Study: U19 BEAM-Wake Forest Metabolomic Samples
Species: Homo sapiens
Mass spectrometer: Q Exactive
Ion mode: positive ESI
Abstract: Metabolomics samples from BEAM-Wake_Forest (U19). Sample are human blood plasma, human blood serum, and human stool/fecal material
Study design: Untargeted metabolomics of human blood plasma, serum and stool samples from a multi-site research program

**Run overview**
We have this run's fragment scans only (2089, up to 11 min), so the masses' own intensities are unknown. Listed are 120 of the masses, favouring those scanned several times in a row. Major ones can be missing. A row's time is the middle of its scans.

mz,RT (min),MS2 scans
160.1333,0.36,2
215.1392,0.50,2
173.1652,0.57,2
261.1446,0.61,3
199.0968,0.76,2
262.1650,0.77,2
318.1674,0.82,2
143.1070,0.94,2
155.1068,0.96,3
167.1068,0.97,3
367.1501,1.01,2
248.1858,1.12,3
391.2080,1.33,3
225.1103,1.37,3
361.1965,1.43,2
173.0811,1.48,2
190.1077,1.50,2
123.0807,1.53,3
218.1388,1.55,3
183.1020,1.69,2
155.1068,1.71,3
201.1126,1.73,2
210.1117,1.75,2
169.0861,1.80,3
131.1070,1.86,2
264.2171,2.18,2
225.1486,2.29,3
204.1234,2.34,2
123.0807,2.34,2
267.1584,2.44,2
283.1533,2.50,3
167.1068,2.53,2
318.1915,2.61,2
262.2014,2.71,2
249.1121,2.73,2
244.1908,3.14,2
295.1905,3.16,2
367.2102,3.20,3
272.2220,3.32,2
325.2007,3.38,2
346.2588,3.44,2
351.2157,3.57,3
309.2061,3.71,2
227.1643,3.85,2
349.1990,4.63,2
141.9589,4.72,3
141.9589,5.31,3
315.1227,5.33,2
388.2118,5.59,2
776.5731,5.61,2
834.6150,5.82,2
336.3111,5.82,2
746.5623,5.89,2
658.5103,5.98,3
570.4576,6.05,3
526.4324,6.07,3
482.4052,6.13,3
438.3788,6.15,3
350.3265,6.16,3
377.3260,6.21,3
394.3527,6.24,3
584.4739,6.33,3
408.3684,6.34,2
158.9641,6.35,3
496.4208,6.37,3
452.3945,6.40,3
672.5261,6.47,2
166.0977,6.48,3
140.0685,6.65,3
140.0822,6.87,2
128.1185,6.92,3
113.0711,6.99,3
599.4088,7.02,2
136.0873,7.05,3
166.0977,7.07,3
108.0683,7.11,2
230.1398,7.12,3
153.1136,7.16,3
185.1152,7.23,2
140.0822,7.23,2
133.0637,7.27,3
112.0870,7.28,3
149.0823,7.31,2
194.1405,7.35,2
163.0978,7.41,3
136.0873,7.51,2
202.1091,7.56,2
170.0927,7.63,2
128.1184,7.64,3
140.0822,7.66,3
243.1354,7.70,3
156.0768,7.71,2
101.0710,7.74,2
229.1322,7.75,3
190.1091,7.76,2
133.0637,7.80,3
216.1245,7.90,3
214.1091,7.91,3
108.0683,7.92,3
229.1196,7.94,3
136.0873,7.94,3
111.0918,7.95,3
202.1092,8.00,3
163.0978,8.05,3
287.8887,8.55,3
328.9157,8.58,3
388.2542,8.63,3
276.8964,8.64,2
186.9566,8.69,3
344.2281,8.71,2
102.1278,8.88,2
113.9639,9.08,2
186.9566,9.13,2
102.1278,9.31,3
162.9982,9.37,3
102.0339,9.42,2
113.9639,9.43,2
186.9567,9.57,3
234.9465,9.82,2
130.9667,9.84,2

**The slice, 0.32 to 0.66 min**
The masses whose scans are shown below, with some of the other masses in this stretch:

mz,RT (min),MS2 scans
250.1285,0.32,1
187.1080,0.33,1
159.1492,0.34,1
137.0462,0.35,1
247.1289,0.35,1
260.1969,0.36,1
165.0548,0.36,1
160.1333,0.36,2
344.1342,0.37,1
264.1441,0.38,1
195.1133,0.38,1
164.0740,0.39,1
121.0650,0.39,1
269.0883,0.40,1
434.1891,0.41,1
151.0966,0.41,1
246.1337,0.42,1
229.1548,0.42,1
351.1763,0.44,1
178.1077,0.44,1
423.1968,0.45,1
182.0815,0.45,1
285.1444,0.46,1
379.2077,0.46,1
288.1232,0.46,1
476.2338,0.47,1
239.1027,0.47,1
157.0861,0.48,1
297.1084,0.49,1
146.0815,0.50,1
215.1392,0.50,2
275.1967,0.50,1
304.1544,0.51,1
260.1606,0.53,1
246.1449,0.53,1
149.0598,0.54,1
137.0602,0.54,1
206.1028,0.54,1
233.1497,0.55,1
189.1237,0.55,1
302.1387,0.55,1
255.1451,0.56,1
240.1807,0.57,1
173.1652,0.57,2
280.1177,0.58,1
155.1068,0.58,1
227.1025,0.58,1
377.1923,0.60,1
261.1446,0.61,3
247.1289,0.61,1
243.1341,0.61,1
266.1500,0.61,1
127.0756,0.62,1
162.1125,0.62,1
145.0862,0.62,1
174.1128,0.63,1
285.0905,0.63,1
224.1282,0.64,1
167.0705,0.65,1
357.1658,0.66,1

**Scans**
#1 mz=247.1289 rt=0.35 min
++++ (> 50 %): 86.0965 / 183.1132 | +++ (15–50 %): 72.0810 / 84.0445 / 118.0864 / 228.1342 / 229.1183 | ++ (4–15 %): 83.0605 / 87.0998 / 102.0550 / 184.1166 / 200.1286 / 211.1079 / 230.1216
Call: Likely formula C10H18N2O5 ([M+H]+, ion C10H19N2O5+). (p = 1.00). Class: Carboxylic acids and derivatives.
Chance of each structure for C10H18N2O5 [M+H]+:
  H-glu-val-oh, CC(C)C(NC(=O)C(N)CCC(=O)O)C(=O)O 49%
  gamma-glutamylvaline, CC(C)C(NC(=O)CCC(N)C(=O)O)C(=O)O 9%
  not listed 42%
Peak assignments:
  72.0810 C4H10N+
  83.0605 C4H7N2+
  84.0445 C4H6NO+
  86.0965 C5H12N+
  102.0550 C4H8NO2+
  118.0864 C5H12NO2+
  183.1132 C9H15N2O2+ (CH2O2 + H2O lost)
  211.1079 C10H15N2O3+ (2 H2O lost)
  229.1183 C10H17N2O4+ (H2O lost)

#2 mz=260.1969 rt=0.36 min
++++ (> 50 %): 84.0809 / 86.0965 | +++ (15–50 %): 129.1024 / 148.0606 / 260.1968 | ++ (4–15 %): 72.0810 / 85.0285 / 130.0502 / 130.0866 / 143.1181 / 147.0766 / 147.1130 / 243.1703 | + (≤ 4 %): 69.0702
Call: Likely formula C12H25N3O3 ([M+H]+, ion C12H26N3O3+). (p = 0.99). Class: Carboxylic acids and derivatives.
Chance of each structure for C12H25N3O3 [M+H]+:
  isoleucyl-lysine, CCC(C)C(N)C(=O)NC(CCCCN)C(=O)O 17%
  leucyllysine, CC(C)CC(N)C(=O)NC(CCCCN)C(=O)O 10%
  H-Lys-Leu-OH, CC(C)CC(NC(=O)C(N)CCCCN)C(=O)O 4%
  Lysyl-Isoleucine, CCC(C)C(NC(=O)C(N)CCCCN)C(=O)O 4%
  not listed 65%
Peak assignments:
  72.0810 C4H10N+
  84.0809 C5H10N+
  85.0285 C4H5O2+
  86.0965 C5H12N+
  129.1024 C6H13N2O+
  130.0502 C5H8NO3+
  130.0866 C6H12NO2+
  143.1181 C7H15N2O+
  147.0766 C5H11N2O3+
  147.1130 C6H15N2O2+
  243.1703 C12H23N2O3+ (NH3 lost)
  260.1968 precursor

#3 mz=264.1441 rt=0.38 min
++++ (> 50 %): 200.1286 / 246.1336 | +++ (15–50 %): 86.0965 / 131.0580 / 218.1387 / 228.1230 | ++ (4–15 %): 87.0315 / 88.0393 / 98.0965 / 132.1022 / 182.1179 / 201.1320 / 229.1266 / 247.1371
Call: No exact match. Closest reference: a known compound, CC(C)CC(NC(C=O)C(O)C(O)C(O)CO)C(=O)O ([M+H]+ 294.1547), shifted by -30.0106 (-CH2O). That gives C11H21NO6 ([M+H]+). The link is tentative.
Peak assignments:
  86.0965 C5H12N+
  88.0393 C3H6NO2+
  98.0965 C6H12N+
  132.1022 C6H14NO2+
  182.1179 C10H16NO2+
  200.1286 C10H18NO3+ (CH2O2 + H2O lost)
  218.1387 C10H20NO4+ (CH2O2 lost)
  228.1230 C11H18NO4+ (2 H2O lost)
  246.1336 C11H20NO5+ (H2O lost)

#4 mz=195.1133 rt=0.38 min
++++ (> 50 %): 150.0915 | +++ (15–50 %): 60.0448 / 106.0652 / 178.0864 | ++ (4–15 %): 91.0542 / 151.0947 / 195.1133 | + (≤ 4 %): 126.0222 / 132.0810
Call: Composition C10H15N2O2+; not identified further. (p = 0.98).
Peak assignments:
  60.0448 C2H6NO+
  91.0542 C7H7+
  106.0652 C7H8N+ (C3H7NO2 lost)
  150.0915 C9H12NO+ (CH3NO lost)
  178.0864 C10H12NO2+ (NH3 lost)
  195.1133 precursor

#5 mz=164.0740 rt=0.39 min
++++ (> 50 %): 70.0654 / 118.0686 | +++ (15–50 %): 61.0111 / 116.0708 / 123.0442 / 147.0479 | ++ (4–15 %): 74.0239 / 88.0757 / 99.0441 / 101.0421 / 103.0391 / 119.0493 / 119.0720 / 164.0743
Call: Composition C6H14NO2S+; not identified further. (p = 0.92).
Peak assignments:
  61.0111 C2H5S+
  70.0654 C4H8N+ (C2H6O2S lost)
  74.0239 C2H4NO2+ (C4H10S lost)
  88.0757 C4H10NO+ (C2H4OS lost)
  99.0441 C5H7O2+
  101.0421 C5H9S+ (CH5NO2 lost)
  116.0708 C5H10NO2+ (CH4S lost)
  118.0686 C5H12NS+ (CH2O2 lost)
  147.0479 C6H11O2S+ (NH3 lost)
  164.0743 precursor

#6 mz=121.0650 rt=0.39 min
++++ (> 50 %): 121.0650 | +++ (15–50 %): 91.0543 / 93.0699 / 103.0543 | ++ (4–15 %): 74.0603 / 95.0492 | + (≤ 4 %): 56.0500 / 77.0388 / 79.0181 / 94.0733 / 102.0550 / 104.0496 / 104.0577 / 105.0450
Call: Composition C8H9O+; not identified further. (p = 1.00).
Peak assignments:
  77.0388 C6H5+ (C2H4O lost)
  79.0181 C5H3O+ (C3H6 lost)
  91.0543 C7H7+ (CH2O lost)
  93.0699 C7H9+ (CO lost)
  95.0492 C6H7O+ (C2H2 lost)
  103.0543 C8H7+ (H2O lost)
  121.0650 precursor

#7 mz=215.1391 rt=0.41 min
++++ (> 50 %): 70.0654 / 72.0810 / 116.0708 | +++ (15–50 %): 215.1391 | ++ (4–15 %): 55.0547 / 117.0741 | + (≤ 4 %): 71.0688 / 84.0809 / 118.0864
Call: [M+H]+, C10H18N2O3, C1CCN(C(=O)C(N)C(C)C)C1C(=O)O, Valylproline [level 2].
Peak assignments:
  55.0547 C4H7+
  70.0654 C4H8N+ pyrrolinium (proline/pyrrolidine immonium)
  72.0810 C4H10N+ valine immonium
  84.0809 C5H10N+
  116.0708 C5H10NO2+ (*N1CCCC1C(=O)O)
  118.0864 C5H12NO2+ (C5H7NO lost)
  215.1391 precursor

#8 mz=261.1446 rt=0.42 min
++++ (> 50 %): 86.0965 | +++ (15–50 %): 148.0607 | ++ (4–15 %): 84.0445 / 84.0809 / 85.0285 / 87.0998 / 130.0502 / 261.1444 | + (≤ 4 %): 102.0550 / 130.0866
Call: [M+H]+, C11H20N2O5, C(N)(CC(C)C)C(=O)NC(CCC(=O)O)C(=O)O, Leu-Glu [level 2] Regioisomers cannot be ruled out by MS2.
Peak assignments:
  84.0445 C4H6NO+
  84.0809 C5H10N+
  85.0285 C4H5O2+
  86.0965 C5H12N+
  102.0550 C4H8NO2+
  130.0502 C5H8NO3+
  130.0866 C6H12NO2+
  148.0607 C5H10NO4+
  261.1444 precursor

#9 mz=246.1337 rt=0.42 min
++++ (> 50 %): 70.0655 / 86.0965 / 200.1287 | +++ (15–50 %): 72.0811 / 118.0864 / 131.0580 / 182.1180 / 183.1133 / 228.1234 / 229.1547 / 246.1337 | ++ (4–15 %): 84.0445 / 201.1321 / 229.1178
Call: Elutes with scan 3, and together they fit one molecule, C11H21NO6, as [M+H]+ there and [M+H-H2O]+ here. The ion is then C11H20NO5+.
Peak assignments:
  70.0655 C4H8N+
  72.0811 C4H10N+
  84.0445 C4H6NO+
  86.0965 C5H12N+
  118.0864 C5H12NO2+
  182.1180 C10H16NO2+ (CH2O2 + H2O lost)
  200.1287 C10H18NO3+ (CH2O2 lost)
  228.1234 C11H18NO4+ (H2O lost)
  246.1337 precursor

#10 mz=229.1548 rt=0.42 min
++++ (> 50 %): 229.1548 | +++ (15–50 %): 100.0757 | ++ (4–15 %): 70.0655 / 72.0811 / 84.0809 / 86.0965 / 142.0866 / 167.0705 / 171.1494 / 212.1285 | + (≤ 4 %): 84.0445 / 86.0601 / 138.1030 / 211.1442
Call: Composition C11H21N2O3+; not identified further. (p = 0.97).
Peak assignments:
  70.0655 C4H8N+
  72.0811 C4H10N+
  84.0445 C4H6NO+
  84.0809 C5H10N+
  86.0601 C4H8NO+
  86.0965 C5H12N+
  100.0757 C5H10NO+
  142.0866 C7H12NO2+ (C4H9NO lost)
  171.1494 C9H19N2O+ (C2H2O2 lost)
  211.1442 C11H19N2O2+ (H2O lost)
  212.1285 C11H18NO3+ (NH3 lost)
  229.1548 precursor

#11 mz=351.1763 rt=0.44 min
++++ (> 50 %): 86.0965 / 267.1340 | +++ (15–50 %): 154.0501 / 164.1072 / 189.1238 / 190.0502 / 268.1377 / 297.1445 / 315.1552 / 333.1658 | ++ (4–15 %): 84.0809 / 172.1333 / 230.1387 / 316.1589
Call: Likely formula C14H26N2O8 ([M+H]+, ion C14H27N2O8+). (p = 0.97). Class: Carboxylic acids and derivatives.
Chance of each structure for C14H26N2O8 [M+H]+:
  CC(C)CC(NCC(=O)C(O)C(O)C(O)CO)C(=O)NCC(=O)O (in silico) 10%
  CC(C)CC(NC(C=O)C(O)C(O)C(O)CO)C(=O)NCC(=O)O (in silico) 3%
  not listed 87%
Peak assignments:
  84.0809 C5H10N+
  86.0965 C5H12N+
  154.0501 C7H8NO3+
  164.1072 C10H14NO+
  172.1333 C9H18NO2+
  189.1238 C8H17N2O3+
  190.0502 C10H8NO3+
  230.1387 C11H20NO4+
  267.1340 C13H19N2O4+
  297.1445 C14H21N2O5+ (3 H2O lost)
  315.1552 C14H23N2O6+ (2 H2O lost)
  333.1658 C14H25N2O7+ (H2O lost)

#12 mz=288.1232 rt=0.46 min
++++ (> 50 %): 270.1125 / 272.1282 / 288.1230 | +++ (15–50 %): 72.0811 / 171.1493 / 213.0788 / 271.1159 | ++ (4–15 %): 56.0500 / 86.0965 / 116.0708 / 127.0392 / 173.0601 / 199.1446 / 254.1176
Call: Likely formula C16H17NO4 ([M+H]+, ion C16H18NO4+). (p = 0.78).
Chance of each structure for C16H17NO4 [M+H]+:
  Noroxymorphone, O=C1CCC2(O)C3Cc4ccc(O)c5c4C2(CCN3)C1O5 41%
  CCNC1Cc2ccc(O)c3c2C2C(O3)C(=O)C=CC12O 9%
  CC1NC2CC34c5c2ccc(O)c5OC3C(=O)CCC14O 5%
  not listed 45%
Peak assignments:
  56.0500 C3H6N+
  72.0811 C4H10N+
  86.0965 C5H12N+
  116.0708 C5H10NO2+
  127.0392 C6H7O3+
  173.0601 C11H9O2+
  213.0788 C13H11NO2+•
  270.1125 C16H16NO3+ (H2O lost)
  288.1230 precursor

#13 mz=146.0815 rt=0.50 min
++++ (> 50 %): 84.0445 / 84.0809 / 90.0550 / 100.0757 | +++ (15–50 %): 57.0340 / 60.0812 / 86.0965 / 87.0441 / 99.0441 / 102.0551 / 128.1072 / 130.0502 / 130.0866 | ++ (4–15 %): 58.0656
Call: Likely formula C6H11NO3 ([M+H]+, ion C6H12NO3+). (p = 0.93).
Chance of each structure for C6H11NO3 [M+H]+:
  N-Propionylalanine, CCC(=O)NC(C)C(=O)O 7%
  3-(propanoylamino)propanoic acid, CCC(=O)NCCC(=O)O (in silico) 5%
  not listed 88%
Peak assignments:
  57.0340 C3H5O+ (C3H7NO2 lost)
  58.0656 C3H8N+ (C3H4O3 lost)
  60.0812 C3H10N+ (C3H2O3 lost)
  84.0445 C4H6NO+ (C2H6O2 lost)
  84.0809 C5H10N+ (CH2O3 lost)
  87.0441 C4H7O2+ (C2H5NO lost)
  90.0550 C3H8NO2+ (C3H4O lost)
  99.0441 C5H7O2+ (CH5NO lost)
  100.0757 C5H10NO+ (CH2O2 lost)
  102.0551 C4H8NO2+ (C2H4O lost)
  130.0502 C5H8NO3+ (CH4 lost)

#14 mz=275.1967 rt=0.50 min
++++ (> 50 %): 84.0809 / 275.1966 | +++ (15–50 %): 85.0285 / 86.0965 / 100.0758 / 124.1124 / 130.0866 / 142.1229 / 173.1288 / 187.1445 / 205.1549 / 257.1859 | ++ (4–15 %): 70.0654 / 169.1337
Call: Likely formula C13H26N2O4 ([M+H]+, ion C13H27N2O4+). (p = 0.88).
Peak assignments:
  70.0654 C4H8N+
  84.0809 C5H10N+
  85.0285 C4H5O2+
  86.0965 C5H12N+
  100.0758 C5H10NO+
  124.1124 C8H14N+
  130.0866 C6H12NO2+
  142.1229 C8H16NO+
  169.1337 C9H17N2O+
  173.1288 C8H17N2O2+
  187.1445 C9H19N2O2+ (C4H8O2 lost)
  205.1549 C9H21N2O3+ (C4H6O lost)
  257.1859 C13H25N2O3+ (H2O lost)
  275.1966 precursor

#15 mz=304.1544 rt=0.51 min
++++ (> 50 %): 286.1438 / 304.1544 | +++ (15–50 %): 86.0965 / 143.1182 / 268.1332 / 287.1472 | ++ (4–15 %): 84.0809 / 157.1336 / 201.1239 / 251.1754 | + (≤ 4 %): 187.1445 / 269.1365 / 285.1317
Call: Likely formula C17H21NO4 ([M+H]+, ion C17H22NO4+). (p = 0.95).
Chance of each structure for C17H21NO4 [M+H]+:
  Hydromorphinol, CN1CCC23c4c5ccc(O)c4OC2C(O)CCC3(O)C1C5 22%
  nor-6-Oxycodol, COc1ccc2c3c1OC1C(O)CCC4(O)C(C2)NCCC314 4%
  not listed 74%
Peak assignments:
  84.0809 C5H10N+
  86.0965 C5H12N+
  268.1332 C17H18NO2+ (2 H2O lost)
  286.1438 C17H20NO3+ (H2O lost)
  304.1544 precursor

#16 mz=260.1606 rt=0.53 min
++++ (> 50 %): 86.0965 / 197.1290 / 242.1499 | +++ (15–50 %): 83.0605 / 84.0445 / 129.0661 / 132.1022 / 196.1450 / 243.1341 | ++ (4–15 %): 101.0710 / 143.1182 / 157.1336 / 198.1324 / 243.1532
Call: Likely formula C11H21N3O4 ([M+H]+, ion C11H22N3O4+). (p = 1.00).
Chance of each structure for C11H21N3O4 [M+H]+:
  Gln-Ile, CCC(C)C(NC(=O)C(N)CCC(N)=O)C(=O)O 10%
  Gln-Leu, CC(C)CC(NC(=O)C(N)CCC(N)=O)C(=O)O 6%
  not listed 84%
Peak assignments:
  83.0605 C4H7N2+
  84.0445 C4H6NO+
  86.0965 C5H12N+
  101.0710 C4H9N2O+
  129.0661 C5H9N2O2+
  132.1022 C6H14NO2+
  143.1182 C7H15N2O+
  157.1336 C8H17N2O+
  196.1450 C10H18N3O+ (CH2O2 + H2O lost)
  197.1290 C10H17N2O2+ (CH5NO2 lost)
  242.1499 C11H20N3O3+ (H2O lost)
  243.1341 C11H19N2O4+ (NH3 lost)

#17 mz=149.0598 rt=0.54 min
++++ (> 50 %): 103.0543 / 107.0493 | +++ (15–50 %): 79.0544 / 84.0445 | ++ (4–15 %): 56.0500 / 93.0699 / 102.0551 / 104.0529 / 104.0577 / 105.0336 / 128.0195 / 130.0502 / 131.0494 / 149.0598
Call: Likely formula C9H8O2 ([M+H]+, ion C9H9O2+). (p = 0.99).
Peak assignments:
  79.0544 C6H7+ (C3H2O2 lost)
  93.0699 C7H9+ (C2O2 lost)
  103.0543 C8H7+ (CH2O2 lost)
  105.0336 C7H5O+ (C2H4O lost)
  107.0493 C7H7O+ (C2H2O lost)
  131.0494 C9H7O+ (H2O lost)
  149.0598 precursor

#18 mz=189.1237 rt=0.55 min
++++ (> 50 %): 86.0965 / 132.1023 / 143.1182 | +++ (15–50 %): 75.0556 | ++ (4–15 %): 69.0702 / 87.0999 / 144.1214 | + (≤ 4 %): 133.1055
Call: Likely formula C8H16N2O3 ([M+H]+, ion C8H17N2O3+). (p = 0.96). Class: Carboxylic acids and derivatives.
Chance of each structure for C8H16N2O3 [M+H]+:
  Gly-Ile, CCC(C)C(NC(=O)CN)C(=O)O 15%
  Gly-Leu, CC(C)CC(NC(=O)CN)C(=O)O 12%
  not listed 73%
Peak assignments:
  69.0702 C5H9+
  75.0556 C2H7N2O+
  86.0965 C5H12N+
  132.1023 C6H14NO2+ (C2H3NO lost)
  143.1182 C7H15N2O+ (CH2O2 lost)

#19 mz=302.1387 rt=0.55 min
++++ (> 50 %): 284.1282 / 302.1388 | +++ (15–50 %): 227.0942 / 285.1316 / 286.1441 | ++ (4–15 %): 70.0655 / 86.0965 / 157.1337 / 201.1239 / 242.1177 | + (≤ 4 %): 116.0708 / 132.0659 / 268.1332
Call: C17H19NO4, [M+H]+: Oxymorphone or an isomer (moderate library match). CN1CCC23c4c5ccc(O)c4OC2C(=O)CCC3(O)C1C5.
Peak assignments:
  70.0655 C4H8N+
  227.0942 C14H13NO2+•
  242.1177 C15H16NO2+ (C2H4O2 lost)
  284.1282 C17H18NO3+ (H2O lost)
  302.1388 precursor

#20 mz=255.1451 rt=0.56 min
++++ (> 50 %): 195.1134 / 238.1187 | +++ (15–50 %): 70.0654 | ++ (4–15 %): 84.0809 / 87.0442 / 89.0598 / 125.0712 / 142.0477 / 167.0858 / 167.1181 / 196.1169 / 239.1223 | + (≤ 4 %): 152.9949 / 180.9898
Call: Likely formula C11H18N4O3 ([M+H]+, ion C11H19N4O3+). (p = 0.78).
Chance of each structure for C11H18N4O3 [M+H]+:
  NC(=O)NCCCC1NC(=O)C2CCCN2C1=O (in silico) 20%
  not listed 80%
Peak assignments:
  70.0654 C4H8N+
  84.0809 C5H10N+
  87.0442 C4H7O2+
  125.0712 C6H9N2O+
  167.1181 C9H15N2O+ (C2H4N2O2 lost)
  195.1134 C10H15N2O2+ (CH4N2O lost)
  238.1187 C11H16N3O3+ (NH3 lost)

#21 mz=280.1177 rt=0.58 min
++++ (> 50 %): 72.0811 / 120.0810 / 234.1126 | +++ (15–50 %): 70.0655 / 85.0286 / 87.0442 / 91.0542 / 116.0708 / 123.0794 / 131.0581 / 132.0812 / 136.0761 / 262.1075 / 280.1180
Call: Composition C14H18NO5+; not identified further. (p = 0.99).
Peak assignments:
  70.0655 C4H8N+
  72.0811 C4H10N+
  85.0286 C4H5O2+
  87.0442 C4H7O2+
  91.0542 C7H7+
  116.0708 C5H10NO2+
  120.0810 C8H10N+
  132.0812 C9H10N+
  136.0761 C8H10NO+
  234.1126 C13H16NO3+ (CH2O2 lost)
  262.1075 C14H16NO4+ (H2O lost)
  280.1180 precursor

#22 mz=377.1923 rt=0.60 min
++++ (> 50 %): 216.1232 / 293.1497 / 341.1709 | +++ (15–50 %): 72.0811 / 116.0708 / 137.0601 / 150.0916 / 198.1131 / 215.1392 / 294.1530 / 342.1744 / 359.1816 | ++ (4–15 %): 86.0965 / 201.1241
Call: Likely formula C16H28N2O8 ([M+H]+, ion C16H29N2O8+). (p = 0.88).
Chance of each structure for C16H28N2O8 [M+H]+:
  CC(C)C(NCC(=O)C(O)C(O)C(O)CO)C(=O)N1CCCC1C(=O)O (in silico) 9%
  CC(C)C(NCC1(O)OC(CO)C(O)C1O)C(=O)N1CCCC1C(=O)O (in silico) 5%
  not listed 86%
Peak assignments:
  72.0811 C4H10N+
  86.0965 C5H12N+
  116.0708 C5H10NO2+
  137.0601 C8H9O2+
  150.0916 C9H12NO+
  198.1131 C10H16NO3+
  201.1241 C9H17N2O3+
  215.1392 C10H19N2O3+
  216.1232 C10H18NO4+
  293.1497 C15H21N2O4+
  341.1709 C16H25N2O6+ (2 H2O lost)
  359.1816 C16H27N2O7+ (H2O lost)

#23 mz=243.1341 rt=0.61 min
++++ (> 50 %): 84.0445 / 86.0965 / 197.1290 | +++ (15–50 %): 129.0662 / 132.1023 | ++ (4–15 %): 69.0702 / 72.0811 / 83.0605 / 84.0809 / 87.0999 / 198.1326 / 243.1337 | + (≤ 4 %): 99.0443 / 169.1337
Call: Elutes with scan 16, and the two masses fit one molecule, C11H21N3O4, as [M+H]+ there and [M+H-NH3]+ here. That would make the ion C11H19N2O4+.
Peak assignments:
  69.0702 C5H9+
  72.0811 C4H10N+
  84.0445 C4H6NO+
  84.0809 C5H10N+
  86.0965 C5H12N+
  129.0662 C5H9N2O2+
  132.1023 C6H14NO2+
  169.1337 C9H17N2O+ (C2H2O3 lost)
  197.1290 C10H17N2O2+ (CH2O2 lost)
  243.1337 precursor

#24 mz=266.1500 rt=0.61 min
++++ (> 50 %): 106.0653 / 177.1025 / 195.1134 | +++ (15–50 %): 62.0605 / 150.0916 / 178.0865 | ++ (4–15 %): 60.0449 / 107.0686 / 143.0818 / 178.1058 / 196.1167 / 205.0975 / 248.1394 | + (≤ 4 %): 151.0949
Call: Likely formula C13H19N3O3 ([M+H]+, ion C13H20N3O3+). (p = 0.97).
Peak assignments:
  60.0449 C2H6NO+
  62.0605 C2H8NO+
  106.0653 C7H8N+
  143.0818 C6H11N2O2+
  150.0916 C9H12NO+
  177.1025 C10H13N2O+ (C3H7NO2 lost)
  178.0865 C10H12NO2+ (C3H8N2O lost)
  195.1134 C10H15N2O2+ (C3H5NO lost)
  205.0975 C11H13N2O2+ (C2H7NO lost)
  248.1394 C13H18N3O2+ (H2O lost)

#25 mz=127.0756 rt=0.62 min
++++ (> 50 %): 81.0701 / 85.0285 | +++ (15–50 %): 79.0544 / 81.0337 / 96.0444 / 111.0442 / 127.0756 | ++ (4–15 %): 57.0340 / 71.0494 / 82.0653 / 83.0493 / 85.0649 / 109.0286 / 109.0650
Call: Composition C7H11O2+; not identified further. (p = 1.00).
Peak assignments:
  57.0340 C3H5O+ (C4H6O lost)
  71.0494 C4H7O+ (C3H4O lost)
  79.0544 C6H7+ (CH4O2 lost)
  81.0337 C5H5O+ (C2H6O lost)
  81.0701 C6H9+ (CH2O2 lost)
  83.0493 C5H7O+ (C2H4O lost)
  85.0285 C4H5O2+ (C3H6 lost)
  85.0649 C5H9O+ (C2H2O lost)
  109.0650 C7H9O+ (H2O lost)
  111.0442 C6H7O2+ (CH4 lost)
  127.0756 precursor

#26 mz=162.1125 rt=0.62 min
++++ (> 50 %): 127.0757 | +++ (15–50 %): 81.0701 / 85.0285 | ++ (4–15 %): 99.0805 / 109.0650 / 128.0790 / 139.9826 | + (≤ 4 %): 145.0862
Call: Likely formula C7H12O3 ([M+NH4]+, ion C7H16NO3+). (p = 0.96).
Peak assignments:
  81.0701 C6H9+
  85.0285 C4H5O2+
  99.0805 C6H11O+ (CH5NO2 lost)
  109.0650 C7H9O+ (2 H2O + NH3 lost)
  127.0757 C7H11O2+ (H2O + NH3 lost)

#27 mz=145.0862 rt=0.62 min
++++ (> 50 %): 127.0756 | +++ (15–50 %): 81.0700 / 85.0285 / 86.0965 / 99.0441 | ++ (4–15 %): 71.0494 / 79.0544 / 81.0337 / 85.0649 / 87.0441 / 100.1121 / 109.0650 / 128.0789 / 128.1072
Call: Elutes with scan 26, and the two masses fit one molecule, C7H12O3, as [M+NH4]+ there and [M+H]+ here. That would make the ion C7H13O3+.
Peak assignments:
  71.0494 C4H7O+ (C3H6O2 lost)
  79.0544 C6H7+
  81.0337 C5H5O+
  81.0700 C6H9+ (CH2O2 + H2O lost)
  85.0285 C4H5O2+ (C3H8O lost)
  85.0649 C5H9O+ (C2H4O2 lost)
  87.0441 C4H7O2+ (C3H6O lost)
  99.0441 C5H7O2+ (C2H6O lost)
  109.0650 C7H9O+ (2 H2O lost)
  127.0756 C7H11O2+ (H2O lost)

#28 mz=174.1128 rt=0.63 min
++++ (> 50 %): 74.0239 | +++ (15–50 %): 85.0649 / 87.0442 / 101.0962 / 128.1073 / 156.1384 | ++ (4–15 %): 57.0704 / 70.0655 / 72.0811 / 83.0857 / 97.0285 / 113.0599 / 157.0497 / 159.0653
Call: Likely formula C8H15NO3 ([M+H]+, ion C8H16NO3+). (p = 0.97). Class: Carboxylic acids and derivatives.
Chance of each structure for C8H15NO3 [M+H]+:
  2-amino-4-oxooctanoic acid, CCCCC(=O)CC(N)C(=O)O 13%
  CC(C)CC(=O)CC(N)C(=O)O (in silico) 5%
  not listed 82%
Peak assignments:
  57.0704 C4H9+
  70.0655 C4H8N+
  72.0811 C4H10N+
  74.0239 C2H4NO2+
  83.0857 C6H11+ (C2H5NO3 lost)
  85.0649 C5H9O+ (C3H7NO2 lost)
  87.0442 C4H7O2+ (C4H9NO lost)
  97.0285 C5H5O2+
  101.0962 C6H13O+ (C2H3NO2 lost)
  113.0599 C6H9O2+ (C2H7NO lost)
  128.1073 C7H14NO+ (CH2O2 lost)

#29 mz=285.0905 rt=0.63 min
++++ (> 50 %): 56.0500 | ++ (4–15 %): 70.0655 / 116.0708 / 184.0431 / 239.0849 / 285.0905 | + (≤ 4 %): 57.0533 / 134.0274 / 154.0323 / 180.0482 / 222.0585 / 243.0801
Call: Likely formula C12H16N2O4S ([M+H]+, ion C12H17N2O4S+). (p = 0.99).
Chance of each structure for C12H16N2O4S [M+H]+:
  CC(=O)Nc1ccc(O)c(SCCC(N)C(=O)O)c1 (in silico) 22%
  not listed 78%
Peak assignments:
  56.0500 C3H6N+
  70.0655 C4H8N+
  116.0708 C5H10NO2+
  184.0431 C8H10NO2S+
  239.0849 C11H15N2O2S+ (CH2O2 lost)
  285.0905 precursor

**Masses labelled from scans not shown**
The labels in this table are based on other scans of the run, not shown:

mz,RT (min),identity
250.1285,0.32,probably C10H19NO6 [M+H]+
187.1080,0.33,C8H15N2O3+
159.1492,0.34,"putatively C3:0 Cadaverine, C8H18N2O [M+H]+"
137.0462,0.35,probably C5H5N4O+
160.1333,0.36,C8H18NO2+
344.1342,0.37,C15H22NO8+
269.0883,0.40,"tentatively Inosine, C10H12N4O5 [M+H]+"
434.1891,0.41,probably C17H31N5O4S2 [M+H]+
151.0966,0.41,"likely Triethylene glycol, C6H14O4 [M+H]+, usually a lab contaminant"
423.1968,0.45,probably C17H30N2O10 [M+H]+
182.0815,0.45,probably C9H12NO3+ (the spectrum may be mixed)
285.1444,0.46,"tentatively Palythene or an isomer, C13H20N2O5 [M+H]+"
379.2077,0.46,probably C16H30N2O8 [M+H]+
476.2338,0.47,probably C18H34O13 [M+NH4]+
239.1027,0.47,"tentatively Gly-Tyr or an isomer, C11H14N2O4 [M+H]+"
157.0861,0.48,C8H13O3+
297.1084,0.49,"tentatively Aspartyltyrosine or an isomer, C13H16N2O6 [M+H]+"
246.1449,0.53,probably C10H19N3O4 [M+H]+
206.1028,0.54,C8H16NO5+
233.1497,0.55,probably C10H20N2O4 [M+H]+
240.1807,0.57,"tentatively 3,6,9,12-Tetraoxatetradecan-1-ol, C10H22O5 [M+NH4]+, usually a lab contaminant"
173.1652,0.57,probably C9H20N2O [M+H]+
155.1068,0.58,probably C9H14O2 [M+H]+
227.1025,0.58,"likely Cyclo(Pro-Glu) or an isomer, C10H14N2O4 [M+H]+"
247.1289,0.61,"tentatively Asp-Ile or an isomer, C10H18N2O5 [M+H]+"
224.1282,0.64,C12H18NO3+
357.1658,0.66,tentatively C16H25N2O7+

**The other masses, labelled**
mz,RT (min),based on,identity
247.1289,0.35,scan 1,probably C10H18N2O5 [M+H]+
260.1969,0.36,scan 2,probably C12H25N3O3 [M+H]+
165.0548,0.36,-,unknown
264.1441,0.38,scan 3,probably C11H21NO6 [M+H]+
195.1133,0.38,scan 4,C10H15N2O2+
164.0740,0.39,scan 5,C6H14NO2S+
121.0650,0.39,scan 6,C8H9O+
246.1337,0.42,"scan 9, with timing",probably [M+H-H2O]+ of the molecule that gives 264.1441 (C11H21NO6)
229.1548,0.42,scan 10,C11H21N2O3+
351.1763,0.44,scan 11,probably C14H26N2O8 [M+H]+
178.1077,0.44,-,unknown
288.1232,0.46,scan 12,probably C16H17NO4 [M+H]+
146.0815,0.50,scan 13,probably C6H11NO3 [M+H]+
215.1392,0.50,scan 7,"putatively Valylproline, C10H18N2O3 [M+H]+"
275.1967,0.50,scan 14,probably C13H26N2O4 [M+H]+
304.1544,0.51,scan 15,probably C17H21NO4 [M+H]+
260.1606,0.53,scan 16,probably C11H21N3O4 [M+H]+
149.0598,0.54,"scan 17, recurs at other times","probably C9H8O2 [M+H]+ (perhaps background, or a peak's tail)"
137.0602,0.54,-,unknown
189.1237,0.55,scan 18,probably C8H16N2O3 [M+H]+
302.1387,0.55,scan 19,"tentatively Oxymorphone or an isomer, C17H19NO4 [M+H]+"
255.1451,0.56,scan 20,probably C11H18N4O3 [M+H]+
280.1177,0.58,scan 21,C14H18NO5+
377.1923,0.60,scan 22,probably C16H28N2O8 [M+H]+
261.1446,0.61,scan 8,"putatively Leu-Glu or an isomer, C11H20N2O5 [M+H]+"
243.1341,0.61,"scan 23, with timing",probably [M+H-NH3]+ of the molecule that gives 260.1606 (C11H21N3O4)
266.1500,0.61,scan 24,probably C13H19N3O3 [M+H]+
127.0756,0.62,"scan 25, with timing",probably [M+H-H2O]+ of the molecule that gives 145.0862 (C7H12O3)
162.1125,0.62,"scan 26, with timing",probably [M+NH4]+ of the molecule that gives 145.0862 (C7H12O3)
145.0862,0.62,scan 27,probably C7H12O3 [M+H]+
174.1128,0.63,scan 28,probably C8H15NO3 [M+H]+
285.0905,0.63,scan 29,probably C12H16N2O4S [M+H]+
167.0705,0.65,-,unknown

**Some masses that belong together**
- At 0.38 min, 2 masses probably come from one molecule, C11H21NO6: 264.1441 [M+H]+ and 246.1337 [M+H-H2O]+.
- At 0.53 min, 2 masses probably come from one molecule, C11H21N3O4: 260.1606 [M+H]+ and 243.1341 [M+H-NH3]+.
- At 0.62 min, 3 masses probably come from one molecule, C7H12O3: 145.0862 [M+H]+, 162.1125 [M+NH4]+ and 127.0756 [M+H-H2O]+.